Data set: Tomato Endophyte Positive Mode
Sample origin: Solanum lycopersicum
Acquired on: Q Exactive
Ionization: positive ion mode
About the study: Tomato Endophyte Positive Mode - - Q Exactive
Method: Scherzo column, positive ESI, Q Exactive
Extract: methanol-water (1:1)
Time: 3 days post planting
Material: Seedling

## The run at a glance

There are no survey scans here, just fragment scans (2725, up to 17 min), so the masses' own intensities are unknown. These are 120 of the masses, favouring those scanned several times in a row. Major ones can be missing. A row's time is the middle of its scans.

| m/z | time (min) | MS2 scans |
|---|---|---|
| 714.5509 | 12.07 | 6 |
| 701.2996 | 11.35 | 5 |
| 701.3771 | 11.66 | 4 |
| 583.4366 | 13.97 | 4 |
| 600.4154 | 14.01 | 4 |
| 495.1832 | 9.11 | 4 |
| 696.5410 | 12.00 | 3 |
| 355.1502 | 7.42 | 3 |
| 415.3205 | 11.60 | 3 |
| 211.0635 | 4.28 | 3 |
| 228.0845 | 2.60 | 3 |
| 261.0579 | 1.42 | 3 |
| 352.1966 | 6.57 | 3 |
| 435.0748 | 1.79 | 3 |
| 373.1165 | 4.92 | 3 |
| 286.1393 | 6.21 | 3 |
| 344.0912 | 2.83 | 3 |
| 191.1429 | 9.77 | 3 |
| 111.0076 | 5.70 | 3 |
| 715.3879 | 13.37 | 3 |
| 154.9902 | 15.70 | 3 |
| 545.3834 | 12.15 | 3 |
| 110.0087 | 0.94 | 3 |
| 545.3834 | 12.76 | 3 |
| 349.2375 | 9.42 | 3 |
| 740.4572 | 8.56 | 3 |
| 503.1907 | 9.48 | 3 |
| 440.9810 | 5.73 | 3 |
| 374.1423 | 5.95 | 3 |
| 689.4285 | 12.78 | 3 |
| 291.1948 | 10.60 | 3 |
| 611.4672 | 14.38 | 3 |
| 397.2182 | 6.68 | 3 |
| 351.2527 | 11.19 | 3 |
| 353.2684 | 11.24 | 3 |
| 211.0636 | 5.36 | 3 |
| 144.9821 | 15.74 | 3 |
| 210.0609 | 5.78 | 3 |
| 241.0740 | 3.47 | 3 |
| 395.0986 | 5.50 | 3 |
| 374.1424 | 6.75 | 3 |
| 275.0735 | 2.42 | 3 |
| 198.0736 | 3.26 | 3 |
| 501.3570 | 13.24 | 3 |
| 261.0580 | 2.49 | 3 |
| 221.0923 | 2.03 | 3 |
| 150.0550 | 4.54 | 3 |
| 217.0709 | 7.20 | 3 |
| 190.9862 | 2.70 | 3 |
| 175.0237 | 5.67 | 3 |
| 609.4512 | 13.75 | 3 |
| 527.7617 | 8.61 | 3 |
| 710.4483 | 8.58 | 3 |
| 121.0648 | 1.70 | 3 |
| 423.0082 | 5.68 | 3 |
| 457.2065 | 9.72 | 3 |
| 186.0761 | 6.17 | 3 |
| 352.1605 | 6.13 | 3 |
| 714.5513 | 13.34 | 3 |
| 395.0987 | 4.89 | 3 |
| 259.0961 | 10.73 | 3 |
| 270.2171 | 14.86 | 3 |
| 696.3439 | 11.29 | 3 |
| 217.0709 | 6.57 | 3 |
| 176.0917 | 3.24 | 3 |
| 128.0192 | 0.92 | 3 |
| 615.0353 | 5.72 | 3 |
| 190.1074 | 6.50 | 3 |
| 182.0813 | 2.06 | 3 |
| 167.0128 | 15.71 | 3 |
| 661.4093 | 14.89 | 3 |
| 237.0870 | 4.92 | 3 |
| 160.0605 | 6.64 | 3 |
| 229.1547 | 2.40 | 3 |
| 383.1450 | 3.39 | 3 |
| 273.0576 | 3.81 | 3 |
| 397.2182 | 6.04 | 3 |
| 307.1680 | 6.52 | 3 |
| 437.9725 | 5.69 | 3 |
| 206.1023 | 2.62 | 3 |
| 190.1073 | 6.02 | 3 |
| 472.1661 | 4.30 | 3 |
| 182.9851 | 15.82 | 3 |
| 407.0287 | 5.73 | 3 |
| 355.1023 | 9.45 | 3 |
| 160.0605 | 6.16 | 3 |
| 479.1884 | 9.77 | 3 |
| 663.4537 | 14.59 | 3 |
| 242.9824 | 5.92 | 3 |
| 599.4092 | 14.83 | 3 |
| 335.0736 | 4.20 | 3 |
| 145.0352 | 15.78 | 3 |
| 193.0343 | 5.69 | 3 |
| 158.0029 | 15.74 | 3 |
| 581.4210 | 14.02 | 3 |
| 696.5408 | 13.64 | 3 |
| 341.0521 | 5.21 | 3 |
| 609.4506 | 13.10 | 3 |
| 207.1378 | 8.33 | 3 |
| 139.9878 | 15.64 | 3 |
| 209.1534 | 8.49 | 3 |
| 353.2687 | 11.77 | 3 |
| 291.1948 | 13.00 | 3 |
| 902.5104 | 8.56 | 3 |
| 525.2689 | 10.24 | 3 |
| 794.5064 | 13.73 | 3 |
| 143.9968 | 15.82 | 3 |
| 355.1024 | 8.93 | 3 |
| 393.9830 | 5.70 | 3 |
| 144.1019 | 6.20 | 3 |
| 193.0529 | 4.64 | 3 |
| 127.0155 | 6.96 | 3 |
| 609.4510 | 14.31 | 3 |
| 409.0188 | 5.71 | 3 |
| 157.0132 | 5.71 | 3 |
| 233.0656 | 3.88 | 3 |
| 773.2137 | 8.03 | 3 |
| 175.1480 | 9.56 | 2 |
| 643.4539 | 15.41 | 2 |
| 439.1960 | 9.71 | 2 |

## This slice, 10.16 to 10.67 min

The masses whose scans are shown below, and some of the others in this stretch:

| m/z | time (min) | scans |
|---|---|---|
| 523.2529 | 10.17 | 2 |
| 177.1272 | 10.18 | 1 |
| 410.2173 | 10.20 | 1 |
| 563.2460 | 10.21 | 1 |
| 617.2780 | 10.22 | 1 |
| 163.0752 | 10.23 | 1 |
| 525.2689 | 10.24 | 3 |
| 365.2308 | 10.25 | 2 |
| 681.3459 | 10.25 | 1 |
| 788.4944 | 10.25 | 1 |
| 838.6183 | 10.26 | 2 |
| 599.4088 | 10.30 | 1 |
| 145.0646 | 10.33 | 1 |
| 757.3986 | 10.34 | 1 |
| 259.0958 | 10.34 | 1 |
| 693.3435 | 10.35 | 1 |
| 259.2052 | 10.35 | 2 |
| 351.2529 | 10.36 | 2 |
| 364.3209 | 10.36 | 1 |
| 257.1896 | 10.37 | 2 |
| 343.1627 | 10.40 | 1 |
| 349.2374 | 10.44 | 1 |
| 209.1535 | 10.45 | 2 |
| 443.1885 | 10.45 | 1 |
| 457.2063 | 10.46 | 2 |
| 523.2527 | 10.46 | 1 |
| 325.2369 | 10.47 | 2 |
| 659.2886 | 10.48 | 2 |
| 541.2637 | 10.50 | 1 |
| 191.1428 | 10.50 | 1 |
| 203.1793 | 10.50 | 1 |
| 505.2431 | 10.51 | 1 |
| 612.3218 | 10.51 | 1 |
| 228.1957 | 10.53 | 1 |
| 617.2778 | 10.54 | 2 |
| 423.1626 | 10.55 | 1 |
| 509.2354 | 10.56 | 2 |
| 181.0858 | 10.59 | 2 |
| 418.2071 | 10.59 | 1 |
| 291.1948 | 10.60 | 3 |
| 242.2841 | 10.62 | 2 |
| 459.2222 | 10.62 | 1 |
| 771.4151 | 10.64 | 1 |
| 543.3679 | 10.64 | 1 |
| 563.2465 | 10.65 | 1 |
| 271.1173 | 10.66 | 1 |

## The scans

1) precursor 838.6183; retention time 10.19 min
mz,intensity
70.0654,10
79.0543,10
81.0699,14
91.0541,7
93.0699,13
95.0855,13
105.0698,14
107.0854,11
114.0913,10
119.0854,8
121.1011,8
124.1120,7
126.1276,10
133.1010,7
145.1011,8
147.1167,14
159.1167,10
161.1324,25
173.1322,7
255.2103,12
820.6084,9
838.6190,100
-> Mass differences fit H2O to 820.6084. Fragments with one fitting formula: 173.1322 C13H17+, 161.1324 C12H17+, 159.1167 C12H15+, 147.1167 C11H15+, 145.1011 C11H13+, 133.1010 C10H13+, 126.1276 C8H16N+, 124.1120 C8H14N+, 121.1011 C9H13+, 119.0854 C9H11+, 114.0913 C6H12NO+, 107.0854 C8H11+, 105.0698 C8H9+, 95.0855 C7H11+, 93.0699 C7H9+, 91.0541 C7H7+, 81.0699 C6H9+, 79.0543 C6H7+, 70.0654 C4H8N+. Often a marker: 91.0541 (benzyl or tropylium), 70.0654 (proline immonium); isomers are possible.

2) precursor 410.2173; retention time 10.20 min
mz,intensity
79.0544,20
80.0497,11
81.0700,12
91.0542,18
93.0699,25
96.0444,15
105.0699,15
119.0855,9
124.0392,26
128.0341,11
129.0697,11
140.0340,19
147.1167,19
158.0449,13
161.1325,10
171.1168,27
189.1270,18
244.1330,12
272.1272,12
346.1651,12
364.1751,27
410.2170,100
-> Formula C21H31NO7 ([M+H]+), rings plus double bonds: 7. No structure assigned.
Assigned peaks: 79.0544: C6H7+; 80.0497: C5H6N+; 81.0700: C6H9+; 91.0542: C7H7+; 93.0699: C7H9+; 96.0444: C5H6NO+; 105.0699: C8H9+; 119.0855: C9H11+; 124.0392: C6H6NO2+; 128.0341: C5H6NO3+; 129.0697: C10H9+; 140.0340: C6H6NO3+; 147.1167: C11H15+; 158.0449: C6H8NO4+; 161.1325: C12H17+; 171.1168: C13H15+; 189.1270: C13H17O+; 244.1330: C15H18NO2+; 346.1651: C19H24NO5+; 364.1751: C19H26NO6+ (loss of C2H6O); 410.2170: C21H32NO7+ precursor

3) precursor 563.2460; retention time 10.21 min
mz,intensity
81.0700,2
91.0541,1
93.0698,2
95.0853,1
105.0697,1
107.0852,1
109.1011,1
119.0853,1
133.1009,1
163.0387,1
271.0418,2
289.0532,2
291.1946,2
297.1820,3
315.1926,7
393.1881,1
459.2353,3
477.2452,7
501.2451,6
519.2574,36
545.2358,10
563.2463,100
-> Likely formula C27H40O11 ([M+Na]+, ion C27H40NaO11+).
Assigned peaks: 81.0700: C6H9+; 93.0698: C7H9+; 271.0418: C9H12NaO8+; 289.0532: C9H14NaO9+; 291.1946: C18H27O3+; 297.1820: C18H26NaO2+; 315.1926: C18H28NaO3+; 459.2353: C24H36NaO7+; 477.2452: C24H38NaO8+ (loss of C3H2O3); 501.2451: C26H38NaO8+ (loss of CH2O3); 519.2574: C26H40NaO9+ (loss of CO2); 545.2358: C27H38NaO10+ (loss of H2O); 563.2463: C27H40NaO11+ precursor

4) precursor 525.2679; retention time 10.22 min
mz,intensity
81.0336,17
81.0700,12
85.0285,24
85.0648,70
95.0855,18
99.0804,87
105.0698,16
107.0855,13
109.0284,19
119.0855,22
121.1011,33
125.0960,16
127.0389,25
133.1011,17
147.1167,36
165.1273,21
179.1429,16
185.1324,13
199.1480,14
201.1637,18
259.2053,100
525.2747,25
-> Composition C27H41O10+; not identified further.
Assigned peaks: 81.0336: C5H5O+; 81.0700: C6H9+; 85.0285: C4H5O2+; 85.0648: C5H9O+; 95.0855: C7H11+; 99.0804: C6H11O+; 105.0698: C8H9+; 107.0855: C8H11+; 109.0284: C6H5O2+; 119.0855: C9H11+; 121.1011: C9H13+; 125.0960: C8H13O+; 127.0389: C6H7O3+; 133.1011: C10H13+; 147.1167: C11H15+; 165.1273: C11H17O+; 179.1429: C12H19O+; 185.1324: C14H17+; 199.1480: C15H19+; 201.1637: C15H21+; 259.2053: C18H27O+; 525.2747: C27H41O10+ precursor

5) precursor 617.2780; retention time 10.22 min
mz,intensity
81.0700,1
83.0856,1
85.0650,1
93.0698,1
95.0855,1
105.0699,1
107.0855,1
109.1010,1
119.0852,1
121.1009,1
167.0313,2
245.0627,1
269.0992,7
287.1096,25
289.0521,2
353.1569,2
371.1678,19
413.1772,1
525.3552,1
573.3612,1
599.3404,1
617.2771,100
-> Likely formula C27H46O14 ([M+Na]+, ion C27H46NaO14+). Likely class: Saccharolipids.
Assigned peaks: 85.0650: C5H9O+; 93.0698: C7H9+; 167.0313: C6H8NaO4+; 269.0992: C11H18NaO6+; 287.1096: C11H20NaO7+; 289.0521: C9H14NaO9+; 353.1569: C16H26NaO7+; 371.1678: C16H28NaO8+; 617.2771: C27H46NaO14+ precursor

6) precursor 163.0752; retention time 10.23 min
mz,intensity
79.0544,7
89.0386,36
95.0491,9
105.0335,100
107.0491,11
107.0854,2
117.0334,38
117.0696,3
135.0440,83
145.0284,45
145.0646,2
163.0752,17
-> Composition C10H11O2+; not identified further.
Assigned peaks: 79.0544: C6H7+ (loss of C4H4O2); 89.0386: C7H5+ (loss of C3H6O2); 95.0491: C6H7O+ (loss of C4H4O); 105.0335: C7H5O+ (loss of C3H6O); 107.0491: C7H7O+ (loss of C3H4O); 117.0334: C8H5O+ (loss of C2H6O); 135.0440: C8H7O2+ (loss of C2H4); 163.0752: C10H11O2+ precursor

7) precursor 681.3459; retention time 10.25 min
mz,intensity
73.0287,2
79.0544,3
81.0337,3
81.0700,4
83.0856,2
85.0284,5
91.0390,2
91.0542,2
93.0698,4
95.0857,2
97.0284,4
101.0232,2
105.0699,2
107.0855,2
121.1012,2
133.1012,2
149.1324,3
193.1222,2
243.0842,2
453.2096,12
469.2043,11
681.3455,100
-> Likely formula C33H54O13 ([M+Na]+, ion C33H54NaO13+).
Assigned peaks: 73.0287: C3H5O2+; 79.0544: C6H7+; 81.0337: C5H5O+; 81.0700: C6H9+; 83.0856: C6H11+; 85.0284: C4H5O2+; 91.0390: C3H7O3+; 91.0542: C7H7+; 93.0698: C7H9+; 95.0857: C7H11+; 97.0284: C5H5O2+; 101.0232: C4H5O3+; 105.0699: C8H9+; 107.0855: C8H11+; 121.1012: C9H13+; 133.1012: C10H13+; 149.1324: C11H17+; 193.1222: C12H17O2+; 243.0842: C9H16NaO6+; 469.2043: C21H34NaO10+; 681.3455: C33H54NaO13+ precursor

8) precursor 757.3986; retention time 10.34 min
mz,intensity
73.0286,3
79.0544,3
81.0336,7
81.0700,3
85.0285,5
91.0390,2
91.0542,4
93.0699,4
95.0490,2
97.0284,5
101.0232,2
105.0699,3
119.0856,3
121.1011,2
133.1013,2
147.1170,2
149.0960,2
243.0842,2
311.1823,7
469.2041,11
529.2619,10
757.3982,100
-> Fragments with one fitting formula: 149.0960 C10H13O+, 147.1170 C11H15+, 133.1013 C10H13+, 121.1011 C9H13+, 119.0856 C9H11+, 105.0699 C8H9+, 101.0232 C4H5O3+, 97.0284 C5H5O2+, 93.0699 C7H9+, 91.0542 C7H7+, 91.0390 C3H7O3+, 85.0285 C4H5O2+, 81.0700 C6H9+, 81.0336 C5H5O+, 79.0544 C6H7+, 73.0286 C3H5O2+. Often a marker: 91.0542 (benzyl or tropylium); isomers are possible. Candidate ion formulas, none certain: C36H62NaO15+, score 0.19.

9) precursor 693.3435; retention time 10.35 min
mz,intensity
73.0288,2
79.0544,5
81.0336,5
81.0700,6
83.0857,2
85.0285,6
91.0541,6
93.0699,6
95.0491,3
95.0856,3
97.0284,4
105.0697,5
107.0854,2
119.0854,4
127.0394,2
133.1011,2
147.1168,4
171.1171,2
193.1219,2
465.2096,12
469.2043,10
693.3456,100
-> Likely formula C34H54O13 ([M+Na]+, ion C34H54NaO13+).
Assigned peaks: 73.0288: C3H5O2+; 79.0544: C6H7+; 81.0336: C5H5O+; 81.0700: C6H9+; 83.0857: C6H11+; 85.0285: C4H5O2+; 91.0541: C7H7+; 93.0699: C7H9+; 95.0491: C6H7O+; 95.0856: C7H11+; 97.0284: C5H5O2+; 105.0697: C8H9+; 107.0854: C8H11+; 119.0854: C9H11+; 127.0394: C6H7O3+; 133.1011: C10H13+; 147.1168: C11H15+; 171.1171: C13H15+; 193.1219: C12H17O2+; 469.2043: C21H34NaO10+; 693.3456: C34H54NaO13+ precursor

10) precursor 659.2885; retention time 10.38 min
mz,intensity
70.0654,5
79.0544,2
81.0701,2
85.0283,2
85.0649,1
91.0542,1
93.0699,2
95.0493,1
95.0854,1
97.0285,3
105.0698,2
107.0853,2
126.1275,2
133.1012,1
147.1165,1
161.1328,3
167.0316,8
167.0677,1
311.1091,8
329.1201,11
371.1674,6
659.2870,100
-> Fragments with one fitting formula: 161.1328 C12H17+, 147.1165 C11H15+, 133.1012 C10H13+, 126.1275 C8H16N+, 107.0853 C8H11+, 105.0698 C8H9+, 97.0285 C5H5O2+, 95.0854 C7H11+, 95.0493 C6H7O+, 93.0699 C7H9+, 91.0542 C7H7+, 85.0649 C5H9O+, 85.0283 C4H5O2+, 81.0701 C6H9+, 79.0544 C6H7+, 70.0654 C4H8N+. Often a marker: 70.0654 (proline immonium); isomers are possible.

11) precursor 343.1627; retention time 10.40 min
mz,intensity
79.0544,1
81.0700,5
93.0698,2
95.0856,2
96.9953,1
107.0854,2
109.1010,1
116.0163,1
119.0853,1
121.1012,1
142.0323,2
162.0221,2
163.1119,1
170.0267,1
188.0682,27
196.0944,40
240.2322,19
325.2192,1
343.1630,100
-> Likely formula C17H24N2O4 ([M+Na]+, ion C17H24N2NaO4+). Likely class: Carboxylic acids and derivatives.
Assigned peaks: 81.0700: C6H9+; 93.0698: C7H9+; 95.0856: C7H11+; 188.0682: C9H11NNaO2+; 196.0944: C8H15NNaO3+; 343.1630: C17H24N2NaO4+ precursor
Chance of each structure for C17H24N2O4 [M+Na]+: CC(=O)NC(CC(C)C)C(=O)NC(Cc1ccccc1)C(=O)O 0.10; something else 0.90

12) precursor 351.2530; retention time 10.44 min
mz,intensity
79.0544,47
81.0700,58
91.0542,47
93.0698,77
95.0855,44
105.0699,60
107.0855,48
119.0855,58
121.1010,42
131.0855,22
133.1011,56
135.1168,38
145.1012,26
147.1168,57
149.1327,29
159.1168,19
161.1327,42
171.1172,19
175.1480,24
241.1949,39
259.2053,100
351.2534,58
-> A weak lead: MG 18:4, C21H34O4, [M+H]+.
Assigned peaks: 79.0544: C6H7+; 81.0700: C6H9+; 91.0542: C7H7+; 93.0698: C7H9+; 95.0855: C7H11+; 105.0699: C8H9+; 107.0855: C8H11+; 119.0855: C9H11+; 121.1010: C9H13+; 131.0855: C10H11+; 133.1011: C10H13+; 135.1168: C10H15+; 145.1012: C11H13+; 147.1168: C11H15+; 149.1327: C11H17+; 159.1168: C12H15+; 161.1327: C12H17+; 171.1172: C13H15+; 175.1480: C13H19+; 241.1949: C18H25+; 259.2053: C18H27O+ (loss of C3H8O3); 351.2534: C21H35O4+ precursor

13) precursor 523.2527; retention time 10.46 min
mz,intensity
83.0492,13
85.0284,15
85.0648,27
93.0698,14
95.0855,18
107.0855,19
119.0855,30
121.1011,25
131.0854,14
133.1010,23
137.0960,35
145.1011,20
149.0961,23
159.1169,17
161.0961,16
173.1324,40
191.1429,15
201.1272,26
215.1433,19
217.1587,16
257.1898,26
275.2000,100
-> Composition C27H39O10+; not identified further.
Assigned peaks: 83.0492: C5H7O+; 85.0284: C4H5O2+; 85.0648: C5H9O+; 93.0698: C7H9+; 95.0855: C7H11+; 107.0855: C8H11+; 119.0855: C9H11+; 121.1011: C9H13+; 131.0854: C10H11+; 133.1010: C10H13+; 137.0960: C9H13O+; 145.1011: C11H13+; 149.0961: C10H13O+; 159.1169: C12H15+; 161.0961: C11H13O+; 173.1324: C13H17+; 191.1429: C13H19O+; 201.1272: C14H17O+; 215.1433: C15H19O+; 217.1587: C15H21O+; 257.1898: C18H25O+; 275.2000: C18H27O2+

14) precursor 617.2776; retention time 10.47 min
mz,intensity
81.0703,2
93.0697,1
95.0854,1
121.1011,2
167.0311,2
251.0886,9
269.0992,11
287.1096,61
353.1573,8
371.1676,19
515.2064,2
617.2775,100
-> Tentatively CC(C)CC(=O)OC1C(CO)OC(OC2(CO)OC(CO)C(O)C2O)C(OC(=O)CC(C)C)C1OC(=O)CC(C)C or a related isomer (C27H46O14, [M+Na]+). Likely class: Saccharolipids.
Assigned peaks: 251.0886: C11H16NaO5+; 269.0992: C11H18NaO6+; 287.1096: C11H20NaO7+; 353.1573: C16H26NaO7+; 371.1676: C16H28NaO8+; 617.2775: C27H46NaO14+ precursor

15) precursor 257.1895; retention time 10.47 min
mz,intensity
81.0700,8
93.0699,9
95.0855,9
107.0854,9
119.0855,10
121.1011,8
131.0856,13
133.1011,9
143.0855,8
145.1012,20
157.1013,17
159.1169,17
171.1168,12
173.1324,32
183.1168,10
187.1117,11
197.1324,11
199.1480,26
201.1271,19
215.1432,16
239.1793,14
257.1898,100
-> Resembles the [M+H-2H2O]+ spectrum of 7-hydroxy-10-(hydroxymethyl)-4,8,11,15-tetramethylbicyclo[11.2.0]pentadeca-4,8,14-trien-6-one (CC1=CC(=O)C(O)C(C)=CC(CO)C(C)CC2C=C(C)C2CC1, m/z 283.2056); the precursor differs by -C2H2. That gives C18H25O+. The formula is firmer than the structure.
Assigned peaks: 81.0700: C6H9+; 93.0699: C7H9+; 95.0855: C7H11+; 107.0854: C8H11+; 119.0855: C9H11+; 121.1011: C9H13+; 131.0856: C10H11+; 133.1011: C10H13+; 143.0855: C11H11+; 145.1012: C11H13+; 157.1013: C12H13+; 159.1169: C12H15+ (loss of C6H10O); 171.1168: C13H15+ (loss of C5H10O); 173.1324: C13H17+ (loss of C5H8O); 183.1168: C14H15+ (loss of C4H10O); 187.1117: C13H15O+ (loss of C5H10); 197.1324: C15H17+ (loss of C3H8O); 199.1480: C15H19+ (loss of C3H6O); 201.1271: C14H17O+ (loss of C4H8); 215.1432: C15H19O+ (loss of C3H6); 239.1793: C18H23+ (loss of H2O); 257.1898: C18H25O+ precursor

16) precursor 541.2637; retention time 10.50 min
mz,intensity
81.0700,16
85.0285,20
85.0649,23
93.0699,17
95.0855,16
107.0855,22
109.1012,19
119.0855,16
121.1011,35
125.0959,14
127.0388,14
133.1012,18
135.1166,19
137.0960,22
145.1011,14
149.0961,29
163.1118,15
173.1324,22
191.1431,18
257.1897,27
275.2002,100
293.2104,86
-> Composition C27H41O11+; not identified further.
Assigned peaks: 81.0700: C6H9+; 85.0285: C4H5O2+; 85.0649: C5H9O+; 93.0699: C7H9+; 95.0855: C7H11+; 107.0855: C8H11+; 109.1012: C8H13+; 119.0855: C9H11+; 121.1011: C9H13+; 125.0959: C8H13O+; 127.0388: C6H7O3+; 133.1012: C10H13+; 135.1166: C10H15+; 137.0960: C9H13O+; 145.1011: C11H13+; 149.0961: C10H13O+; 163.1118: C11H15O+; 173.1324: C13H17+; 191.1431: C13H19O+; 257.1897: C18H25O+; 275.2002: C18H27O2+; 293.2104: C18H29O3+

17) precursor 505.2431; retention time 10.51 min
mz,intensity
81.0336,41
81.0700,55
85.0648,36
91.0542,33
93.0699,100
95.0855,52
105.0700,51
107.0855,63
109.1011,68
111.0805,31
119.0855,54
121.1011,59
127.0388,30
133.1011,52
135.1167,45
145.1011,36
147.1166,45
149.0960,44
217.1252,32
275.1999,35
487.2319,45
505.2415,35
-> Composition C27H37O9+; not identified further.
Assigned peaks: 81.0336: C5H5O+; 81.0700: C6H9+; 85.0648: C5H9O+; 91.0542: C7H7+; 93.0699: C7H9+; 95.0855: C7H11+; 105.0700: C8H9+; 107.0855: C8H11+; 109.1011: C8H13+; 111.0805: C7H11O+; 119.0855: C9H11+; 121.1011: C9H13+; 127.0388: C6H7O3+; 133.1011: C10H13+; 135.1167: C10H15+; 145.1011: C11H13+; 147.1166: C11H15+; 149.0960: C10H13O+; 275.1999: C18H27O2+; 487.2319: C27H35O8+ (loss of H2O); 505.2415: C27H37O9+ precursor

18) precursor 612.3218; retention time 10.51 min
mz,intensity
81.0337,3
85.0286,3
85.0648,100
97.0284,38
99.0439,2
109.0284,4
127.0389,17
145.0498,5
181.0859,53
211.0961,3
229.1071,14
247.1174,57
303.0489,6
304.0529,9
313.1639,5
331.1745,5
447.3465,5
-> Comes out with scan 14, and the two masses fit one molecule, C27H46O14, as [M+Na]+ there and [M+NH4]+ here. The ion is then C27H50NO14+.
Assigned peaks: 85.0648: C5H9O+; 97.0284: C5H5O2+; 109.0284: C6H5O2+; 127.0389: C6H7O3+; 145.0498: C6H9O4+; 181.0859: C10H13O3+; 229.1071: C11H17O5+; 247.1174: C11H19O6+; 303.0489: C15H11O7+; 313.1639: C16H25O6+; 331.1745: C16H27O7+

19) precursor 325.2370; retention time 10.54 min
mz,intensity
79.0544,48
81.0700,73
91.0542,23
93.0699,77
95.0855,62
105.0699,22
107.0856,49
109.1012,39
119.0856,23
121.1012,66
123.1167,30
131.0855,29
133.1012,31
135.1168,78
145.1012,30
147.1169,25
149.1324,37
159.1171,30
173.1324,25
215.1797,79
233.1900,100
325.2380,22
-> Probably MG 16:3, C19H32O4, as [M+H]+.
Assigned peaks: 79.0544: C6H7+; 81.0700: C6H9+; 91.0542: C7H7+; 93.0699: C7H9+; 95.0855: C7H11+; 105.0699: C8H9+; 107.0856: C8H11+; 109.1012: C8H13+; 119.0856: C9H11+; 121.1012: C9H13+; 123.1167: C9H15+; 131.0855: C10H11+; 133.1012: C10H13+; 135.1168: C10H15+; 145.1012: C11H13+; 147.1169: C11H15+; 149.1324: C11H17+; 159.1171: C12H15+; 173.1324: C13H17+; 215.1797: C16H23+; 233.1900: C16H25O+ (loss of C3H8O3); 325.2380: C19H33O4+ precursor

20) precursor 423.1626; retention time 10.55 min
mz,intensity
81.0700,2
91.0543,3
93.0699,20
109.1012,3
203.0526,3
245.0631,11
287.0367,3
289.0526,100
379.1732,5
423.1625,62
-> Likely formula C19H28O9 ([M+Na]+, ion C19H28NaO9+). Likely class: Prenol lipids.
Assigned peaks: 93.0699: C7H9+; 245.0631: C8H14NaO7+; 289.0526: C9H14NaO9+; 379.1732: C18H28NaO7+ (loss of CO2); 423.1625: C19H28NaO9+ precursor

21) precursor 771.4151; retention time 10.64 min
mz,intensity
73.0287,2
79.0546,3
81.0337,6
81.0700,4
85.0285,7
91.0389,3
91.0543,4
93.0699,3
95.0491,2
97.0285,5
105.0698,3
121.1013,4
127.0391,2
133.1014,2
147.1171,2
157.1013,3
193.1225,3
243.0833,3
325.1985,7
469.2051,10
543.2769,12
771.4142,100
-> Best ion formula, uncertain: C39H63O15+.
Assigned peaks: 73.0287: C3H5O2+; 79.0546: C6H7+; 81.0337: C5H5O+; 81.0700: C6H9+; 85.0285: C4H5O2+; 91.0389: C3H7O3+; 91.0543: C7H7+; 93.0699: C7H9+; 95.0491: C6H7O+; 97.0285: C5H5O2+; 105.0698: C8H9+; 121.1013: C9H13+; 127.0391: C6H7O3+; 133.1014: C10H13+; 147.1171: C11H15+; 157.1013: C12H13+; 193.1225: C12H17O2+; 469.2051: C23H33O10+; 771.4142: C39H63O15+ precursor

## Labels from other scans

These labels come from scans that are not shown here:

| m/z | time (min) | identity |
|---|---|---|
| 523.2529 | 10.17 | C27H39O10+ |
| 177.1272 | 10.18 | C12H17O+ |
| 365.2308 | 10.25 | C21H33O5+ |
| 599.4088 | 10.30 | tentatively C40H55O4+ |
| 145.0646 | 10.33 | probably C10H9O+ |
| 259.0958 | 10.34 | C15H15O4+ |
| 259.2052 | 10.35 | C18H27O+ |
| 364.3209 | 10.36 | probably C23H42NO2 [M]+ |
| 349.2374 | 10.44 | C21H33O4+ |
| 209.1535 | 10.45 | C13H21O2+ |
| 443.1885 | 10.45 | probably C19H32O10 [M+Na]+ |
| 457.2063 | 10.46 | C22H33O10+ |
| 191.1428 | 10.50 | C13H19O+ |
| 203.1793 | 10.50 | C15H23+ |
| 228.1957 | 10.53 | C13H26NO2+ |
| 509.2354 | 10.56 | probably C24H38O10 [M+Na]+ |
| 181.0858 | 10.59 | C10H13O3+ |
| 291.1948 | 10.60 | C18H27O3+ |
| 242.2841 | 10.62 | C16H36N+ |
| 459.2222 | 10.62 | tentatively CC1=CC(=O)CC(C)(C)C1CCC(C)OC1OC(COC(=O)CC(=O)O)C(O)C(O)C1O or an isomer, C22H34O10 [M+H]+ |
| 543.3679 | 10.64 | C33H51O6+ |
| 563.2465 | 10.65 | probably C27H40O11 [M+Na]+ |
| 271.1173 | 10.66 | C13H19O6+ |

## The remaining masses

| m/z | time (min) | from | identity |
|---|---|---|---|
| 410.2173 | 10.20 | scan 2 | probably C21H31NO7 [M+H]+ |
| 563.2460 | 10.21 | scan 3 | probably C27H40O11 [M+Na]+ |
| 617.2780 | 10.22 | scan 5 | probably C27H46O14 [M+Na]+ |
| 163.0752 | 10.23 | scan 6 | C10H11O2+ |
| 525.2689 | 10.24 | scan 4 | C27H41O10+ |
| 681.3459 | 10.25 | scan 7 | probably C33H54O13 [M+Na]+ |
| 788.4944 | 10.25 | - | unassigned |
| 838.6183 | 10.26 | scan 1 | unassigned |
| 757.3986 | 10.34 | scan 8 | unassigned |
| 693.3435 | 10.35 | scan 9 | probably C34H54O13 [M+Na]+ |
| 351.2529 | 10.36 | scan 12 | tentatively MG 18:4, C21H34O4 [M+H]+ |
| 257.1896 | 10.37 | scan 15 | C18H25O+ |
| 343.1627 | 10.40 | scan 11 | probably C17H24N2O4 [M+Na]+ |
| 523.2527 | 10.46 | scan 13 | C27H39O10+ |
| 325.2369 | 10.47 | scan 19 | likely MG 16:3, C19H32O4 [M+H]+ |
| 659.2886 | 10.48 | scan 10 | unassigned |
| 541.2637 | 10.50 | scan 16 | C27H41O11+ |
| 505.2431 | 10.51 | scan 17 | C27H37O9+ |
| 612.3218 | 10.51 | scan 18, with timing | probably [M+NH4]+ of the molecule that gives 617.2778 (C27H46O14) |
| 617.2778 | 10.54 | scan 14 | tentatively CC(C)CC(=O)OC1C(CO)OC(OC2(CO)OC(CO)C(O)C2O)C(OC(=O)CC(C)C)C1OC(=O)CC(C)C or an isomer, C27H46O14 [M+Na]+ |
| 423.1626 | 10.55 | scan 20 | probably C19H28O9 [M+Na]+ |
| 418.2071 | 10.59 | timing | probably [M+NH4]+ of the molecule that gives 423.1626 (C19H28O9) |
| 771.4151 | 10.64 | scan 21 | tentatively C39H63O15+ |

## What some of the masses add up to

- At 10.54 min, 2 masses probably come from one molecule, tentatively CC(C)CC(=O)OC1C(CO)OC(OC2(CO)OC(CO)C(O)C2O)C(OC(=O)CC(C)C)C1OC(=O)CC(C)C or an isomer (C27H46O14): 617.2778 [M+Na]+ and 612.3218 [M+NH4]+.
- At 10.55 min, 2 masses probably come from one molecule, C19H28O9: 423.1626 [M+Na]+ and 418.2071 [M+NH4]+.